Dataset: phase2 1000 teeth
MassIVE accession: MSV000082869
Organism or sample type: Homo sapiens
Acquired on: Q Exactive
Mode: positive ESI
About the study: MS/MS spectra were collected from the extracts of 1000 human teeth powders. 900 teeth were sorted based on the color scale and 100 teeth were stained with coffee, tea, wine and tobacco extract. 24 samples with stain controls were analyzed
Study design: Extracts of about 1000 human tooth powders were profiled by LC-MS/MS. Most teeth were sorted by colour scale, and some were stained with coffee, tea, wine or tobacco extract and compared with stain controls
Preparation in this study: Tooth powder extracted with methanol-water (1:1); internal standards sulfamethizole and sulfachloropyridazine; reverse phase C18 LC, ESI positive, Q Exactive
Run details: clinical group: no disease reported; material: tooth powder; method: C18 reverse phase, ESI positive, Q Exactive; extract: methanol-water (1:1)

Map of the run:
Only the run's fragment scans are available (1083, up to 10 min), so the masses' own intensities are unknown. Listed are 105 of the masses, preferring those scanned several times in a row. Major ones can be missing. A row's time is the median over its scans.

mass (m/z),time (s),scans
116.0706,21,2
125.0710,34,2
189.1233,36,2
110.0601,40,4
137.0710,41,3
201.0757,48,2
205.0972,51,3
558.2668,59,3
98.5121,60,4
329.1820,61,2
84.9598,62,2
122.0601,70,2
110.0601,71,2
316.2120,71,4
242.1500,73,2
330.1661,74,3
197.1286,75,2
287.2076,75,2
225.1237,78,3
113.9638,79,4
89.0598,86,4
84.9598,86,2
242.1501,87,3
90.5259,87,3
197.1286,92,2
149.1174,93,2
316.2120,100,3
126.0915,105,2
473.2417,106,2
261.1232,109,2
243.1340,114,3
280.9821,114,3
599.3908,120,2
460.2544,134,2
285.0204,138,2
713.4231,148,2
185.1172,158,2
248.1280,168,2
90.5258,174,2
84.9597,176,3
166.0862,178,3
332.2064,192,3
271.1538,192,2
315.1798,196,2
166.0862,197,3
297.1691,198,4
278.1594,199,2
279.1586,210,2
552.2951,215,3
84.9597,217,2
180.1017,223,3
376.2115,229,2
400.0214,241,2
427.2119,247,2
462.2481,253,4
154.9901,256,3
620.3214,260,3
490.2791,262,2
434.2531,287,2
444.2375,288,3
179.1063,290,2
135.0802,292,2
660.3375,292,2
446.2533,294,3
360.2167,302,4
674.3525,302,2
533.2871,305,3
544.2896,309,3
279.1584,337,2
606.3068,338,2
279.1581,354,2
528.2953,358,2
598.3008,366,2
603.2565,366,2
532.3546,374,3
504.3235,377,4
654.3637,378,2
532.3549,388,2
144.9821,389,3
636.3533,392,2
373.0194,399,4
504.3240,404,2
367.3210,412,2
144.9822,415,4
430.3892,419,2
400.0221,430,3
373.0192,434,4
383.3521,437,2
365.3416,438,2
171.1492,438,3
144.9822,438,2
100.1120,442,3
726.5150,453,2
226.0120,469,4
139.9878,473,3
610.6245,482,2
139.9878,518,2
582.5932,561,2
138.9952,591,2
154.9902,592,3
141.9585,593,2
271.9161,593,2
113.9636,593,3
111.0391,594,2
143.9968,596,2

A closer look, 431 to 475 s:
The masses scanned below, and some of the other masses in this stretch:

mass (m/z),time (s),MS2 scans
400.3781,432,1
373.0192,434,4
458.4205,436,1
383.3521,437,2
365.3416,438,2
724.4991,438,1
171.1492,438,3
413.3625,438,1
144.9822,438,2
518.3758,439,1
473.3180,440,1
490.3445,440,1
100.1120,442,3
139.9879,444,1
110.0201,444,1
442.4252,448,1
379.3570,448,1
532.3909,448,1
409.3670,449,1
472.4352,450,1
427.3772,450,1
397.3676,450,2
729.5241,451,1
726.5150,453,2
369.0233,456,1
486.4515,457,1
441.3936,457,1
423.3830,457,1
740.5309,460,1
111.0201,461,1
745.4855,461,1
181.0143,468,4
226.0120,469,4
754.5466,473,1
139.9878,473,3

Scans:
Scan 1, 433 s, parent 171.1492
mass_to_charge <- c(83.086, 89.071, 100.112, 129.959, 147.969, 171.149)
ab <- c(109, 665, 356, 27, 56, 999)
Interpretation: Ion C9H19N2O+, likely [M+H]+ of C9H18N2O; structure open.
Candidates for C9H18N2O [M+H]+, with the chance of each:
1-Cyclohexyl-3-ethylurea, CCNC(=O)NC1CCCCC1 24%
2-amino-N-cyclohexylpropanamide, CC(N)C(=O)NC1CCCCC1 7%
something else 69%
Peak formulas, by exact mass:
171.149 C9H19N2O+ precursor
100.112 C6H14N+
89.071 C3H9N2O+
83.086 C6H11+

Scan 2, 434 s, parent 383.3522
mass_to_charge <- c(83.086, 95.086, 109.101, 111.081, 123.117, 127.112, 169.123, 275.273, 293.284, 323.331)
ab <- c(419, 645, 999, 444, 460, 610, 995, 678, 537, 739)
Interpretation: Ion C24H47O3+, likely [M+H]+ of C24H46O3; structure open.
Peak formulas, by exact mass:
323.331 C22H43O+
293.284 C20H37O+
169.123 C10H17O2+
127.112 C8H15O+
123.117 C9H15+
111.081 C7H11O+
109.101 C8H13+
95.086 C7H11+
83.086 C6H11+

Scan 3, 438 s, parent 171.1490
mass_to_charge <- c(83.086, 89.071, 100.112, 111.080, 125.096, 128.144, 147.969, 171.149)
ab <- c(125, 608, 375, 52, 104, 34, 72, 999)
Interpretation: Ion C9H19N2O+, likely [M+H]+ of C9H18N2O; structure open.
Candidates for C9H18N2O [M+H]+, with the chance of each:
1-Cyclohexyl-3-ethylurea, CCNC(=O)NC1CCCCC1 24%
2-amino-N-cyclohexylpropanamide, CC(N)C(=O)NC1CCCCC1 7%
something else 69%
Peak formulas, by exact mass:
171.149 C9H19N2O+ precursor
128.144 C8H18N+
125.096 C8H13O+
111.080 C7H11O+
100.112 C6H14N+
89.071 C3H9N2O+
83.086 C6H11+

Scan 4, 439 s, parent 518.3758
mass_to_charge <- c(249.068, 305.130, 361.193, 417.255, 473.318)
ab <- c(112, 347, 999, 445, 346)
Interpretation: Tentative formulas, best first: C31H53NO3P+, score 0.23. Mass differences fit C2H7N to 473.318.

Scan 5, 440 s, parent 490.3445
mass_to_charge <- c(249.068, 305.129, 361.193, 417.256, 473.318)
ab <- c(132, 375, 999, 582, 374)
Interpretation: Tentative composition C29H49NO3P+. Class: Benzene and substituted derivatives.
Peak formulas, by exact mass:
473.318 C29H46O3P+
417.256 C25H38O3P+
361.193 C21H30O3P+
305.129 C17H22O3P+
249.068 C13H14O3P+

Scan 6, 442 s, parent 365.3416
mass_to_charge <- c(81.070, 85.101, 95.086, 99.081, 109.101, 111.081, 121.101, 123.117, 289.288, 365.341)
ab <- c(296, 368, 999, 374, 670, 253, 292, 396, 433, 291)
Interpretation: Elutes with scan 2, and the two masses fit one molecule, C24H46O3, as [M+H]+ there and [M+H-H2O]+ here. So this ion is probably C24H45O2+.
Peak formulas, by exact mass:
365.341 C24H45O2+ precursor
289.288 C21H37+
123.117 C9H15+
121.101 C9H13+
111.081 C7H11O+
109.101 C8H13+
99.081 C6H11O+
95.086 C7H11+
85.101 C6H13+
81.070 C6H9+

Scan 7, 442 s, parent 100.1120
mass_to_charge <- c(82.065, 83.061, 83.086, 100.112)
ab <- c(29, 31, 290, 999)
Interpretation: The ion is C6H14N+.
Peak formulas, by exact mass:
100.112 C6H14N+ precursor
83.086 C6H11+

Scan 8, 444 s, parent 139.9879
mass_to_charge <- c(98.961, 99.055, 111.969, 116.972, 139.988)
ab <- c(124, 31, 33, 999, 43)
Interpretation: Reads as inorganic or metal-containing ion. This scan alone may not settle the call.

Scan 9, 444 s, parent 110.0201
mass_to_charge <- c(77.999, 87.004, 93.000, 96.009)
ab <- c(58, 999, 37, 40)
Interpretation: Reads as inorganic or metal-containing ion. This scan alone may not settle the call.

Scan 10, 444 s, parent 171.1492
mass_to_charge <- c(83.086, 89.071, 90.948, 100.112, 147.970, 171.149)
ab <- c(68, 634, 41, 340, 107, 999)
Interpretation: Ion C9H19N2O+, likely [M+H]+ of C9H18N2O; structure open.
Candidates for C9H18N2O [M+H]+, with the chance of each:
1-Cyclohexyl-3-ethylurea, CCNC(=O)NC1CCCCC1 24%
2-amino-N-cyclohexylpropanamide, CC(N)C(=O)NC1CCCCC1 7%
something else 69%
Peak formulas, by exact mass:
171.149 C9H19N2O+ precursor
100.112 C6H14N+
89.071 C3H9N2O+
83.086 C6H11+

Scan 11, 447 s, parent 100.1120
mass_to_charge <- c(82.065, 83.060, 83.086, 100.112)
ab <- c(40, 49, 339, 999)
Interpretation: The ion is C6H14N+.
Peak formulas, by exact mass:
100.112 C6H14N+ precursor
83.086 C6H11+

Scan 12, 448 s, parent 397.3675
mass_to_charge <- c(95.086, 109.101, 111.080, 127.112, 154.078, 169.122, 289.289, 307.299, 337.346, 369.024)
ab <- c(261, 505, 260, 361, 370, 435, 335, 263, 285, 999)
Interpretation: The ion is C25H49O3+.
Peak formulas, by exact mass:
337.346 C23H45O+
307.299 C21H39O+
169.122 C10H17O2+
127.112 C8H15O+
111.080 C7H11O+
109.101 C8H13+
95.086 C7H11+

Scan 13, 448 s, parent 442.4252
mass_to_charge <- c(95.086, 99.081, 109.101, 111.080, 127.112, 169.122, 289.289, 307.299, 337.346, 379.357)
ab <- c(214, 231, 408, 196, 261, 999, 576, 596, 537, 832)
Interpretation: Ion C27H56NO3+, likely [M+NH4]+ of C27H52O3; structure open.
Peak formulas, by exact mass:
379.357 C25H47O2+
337.346 C23H45O+
169.122 C10H17O2+
127.112 C8H15O+
111.080 C7H11O+
109.101 C8H13+
99.081 C6H11O+
95.086 C7H11+

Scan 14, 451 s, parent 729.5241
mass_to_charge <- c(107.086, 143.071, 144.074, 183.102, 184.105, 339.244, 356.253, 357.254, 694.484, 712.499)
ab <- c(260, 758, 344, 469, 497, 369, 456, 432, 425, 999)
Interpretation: Mass differences fit NH3 to 712.499. Small ions: 143.071 C7H11O3+, 107.086 C8H11+.

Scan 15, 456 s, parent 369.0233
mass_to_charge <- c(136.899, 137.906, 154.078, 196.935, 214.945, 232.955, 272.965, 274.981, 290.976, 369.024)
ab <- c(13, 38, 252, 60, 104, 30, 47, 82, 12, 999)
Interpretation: Reads as inorganic or metal-containing ion.

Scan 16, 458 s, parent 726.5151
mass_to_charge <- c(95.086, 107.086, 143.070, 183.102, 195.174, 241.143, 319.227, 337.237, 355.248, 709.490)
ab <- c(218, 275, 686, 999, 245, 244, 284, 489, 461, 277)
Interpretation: Ion C40H72NO10+, likely [M+NH4]+ of C40H68O10; structure open.
Peak formulas, by exact mass:
709.490 C40H69O10+
355.248 C20H35O5+
337.237 C20H33O4+
319.227 C20H31O3+
241.143 C13H21O4+
195.174 C13H23O+
183.102 C10H15O3+
143.070 C7H11O3+
107.086 C8H11+
95.086 C7H11+

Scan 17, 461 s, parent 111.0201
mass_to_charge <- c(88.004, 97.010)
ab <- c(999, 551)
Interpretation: Tentative composition C2H8O3P+. This scan alone may not settle the call. Some main peaks are unassigned, so the spectrum may be mixed.

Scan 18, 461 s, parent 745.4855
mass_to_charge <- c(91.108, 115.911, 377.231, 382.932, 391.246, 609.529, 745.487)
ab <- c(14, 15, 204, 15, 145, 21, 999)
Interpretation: Tentative composition C41H70NaO10+.
Candidates for C41H70O10 [M+Na]+, with the chance of each:
COCC1CC(CC(O)CCC(C)C=C(C)C(=O)O)OC2(OC(C)(C3CCC(C)(C4OC(C5OC(CO)C(C)CC5C)CC4C)O3)CC2C)C1C (in silico) 9%
Nigericin, (28S)-, COC1CC(CC2CCC(C)C(C(C)C(C)=O)O2)OC2(OC(C)(C3CCC(C)(C4OC(C5OC(O)(CO)C(C)CC5C)CC4C)O3)CC2C)C1C 5%
something else 86%
Peak formulas, by exact mass:
745.487 C41H70NaO10+ precursor
391.246 C21H36NaO5+

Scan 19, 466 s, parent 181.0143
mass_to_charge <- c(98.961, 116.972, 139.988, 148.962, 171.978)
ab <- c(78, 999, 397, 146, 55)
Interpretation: Reads as inorganic or metal-containing ion.

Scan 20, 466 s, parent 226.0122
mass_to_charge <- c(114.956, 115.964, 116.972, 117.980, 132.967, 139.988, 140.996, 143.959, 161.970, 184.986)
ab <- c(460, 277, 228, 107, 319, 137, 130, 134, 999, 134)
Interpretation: Reads as inorganic or metal-containing ion.

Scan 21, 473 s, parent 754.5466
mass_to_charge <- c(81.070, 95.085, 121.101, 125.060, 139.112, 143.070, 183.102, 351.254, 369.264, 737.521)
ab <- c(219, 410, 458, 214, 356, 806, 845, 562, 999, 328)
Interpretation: Tentative composition C42H76NO10+.
Peak formulas, by exact mass:
737.521 C42H73O10+
369.264 C21H37O5+
351.254 C21H35O4+
183.102 C10H15O3+
143.070 C7H11O3+
139.112 C9H15O+
125.060 C7H9O2+
121.101 C9H13+
95.085 C7H11+
81.070 C6H9+

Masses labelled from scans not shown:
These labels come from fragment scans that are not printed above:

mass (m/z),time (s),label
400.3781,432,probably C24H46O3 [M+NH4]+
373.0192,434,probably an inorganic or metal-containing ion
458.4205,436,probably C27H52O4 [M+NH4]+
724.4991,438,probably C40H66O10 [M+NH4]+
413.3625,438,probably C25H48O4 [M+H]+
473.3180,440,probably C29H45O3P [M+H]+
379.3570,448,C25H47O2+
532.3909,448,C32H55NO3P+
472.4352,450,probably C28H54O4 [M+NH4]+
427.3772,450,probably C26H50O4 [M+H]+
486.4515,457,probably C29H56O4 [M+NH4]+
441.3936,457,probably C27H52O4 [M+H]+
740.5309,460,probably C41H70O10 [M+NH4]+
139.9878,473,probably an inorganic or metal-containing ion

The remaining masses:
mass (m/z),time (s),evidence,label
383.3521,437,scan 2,probably C24H46O3 [M+H]+
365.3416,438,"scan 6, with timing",probably [M+H-H2O]+ of the molecule that gives 383.3521 (C24H46O3)
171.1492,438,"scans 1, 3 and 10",probably C9H18N2O [M+H]+
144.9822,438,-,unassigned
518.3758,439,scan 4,unassigned
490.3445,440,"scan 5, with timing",probably [M+NH4]+ of the molecule that gives 473.3180 (C29H45O3P)
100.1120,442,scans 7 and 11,C6H14N+
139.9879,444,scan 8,probably an inorganic or metal-containing ion
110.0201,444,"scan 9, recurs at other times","probably an inorganic or metal-containing ion (perhaps background, or a peak's tail)"
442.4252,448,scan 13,probably C27H52O3 [M+NH4]+
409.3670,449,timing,probably [M+H-H2O]+ of the molecule that gives 427.3772 (C26H50O4)
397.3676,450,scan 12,C25H49O3+
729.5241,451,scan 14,unassigned
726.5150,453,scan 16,probably C40H68O10 [M+NH4]+
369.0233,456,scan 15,probably an inorganic or metal-containing ion
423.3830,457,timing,probably [M+H-H2O]+ of the molecule that gives 441.3936 (C27H52O4)
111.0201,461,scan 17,tentatively C2H8O3P+ (the spectrum may be mixed)
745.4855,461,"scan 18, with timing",probably [M+Na]+ of the molecule that gives 740.5309 (C41H70O10)
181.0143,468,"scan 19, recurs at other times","probably an inorganic or metal-containing ion (perhaps background, or a peak's tail)"
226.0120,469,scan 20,probably an inorganic or metal-containing ion
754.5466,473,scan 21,tentatively C42H76NO10+

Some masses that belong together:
- At 437 s, 2 masses probably come from one molecule, C24H46O3: 383.3521 [M+H]+ and 365.3416 [M+H-H2O]+.
- At 440 s, 2 masses probably come from one molecule, C29H45O3P: 473.3180 [M+H]+ and 490.3445 [M+NH4]+.
- At 450 s, 2 masses probably come from one molecule, C26H50O4: 427.3772 [M+H]+ and 409.3670 [M+H-H2O]+.
- At 457 s, 2 masses probably come from one molecule, C27H52O4: 441.3936 [M+H]+ and 423.3830 [M+H-H2O]+.
- At 460 s, 2 masses probably come from one molecule, C41H70O10: 740.5309 [M+NH4]+ and 745.4855 [M+Na]+.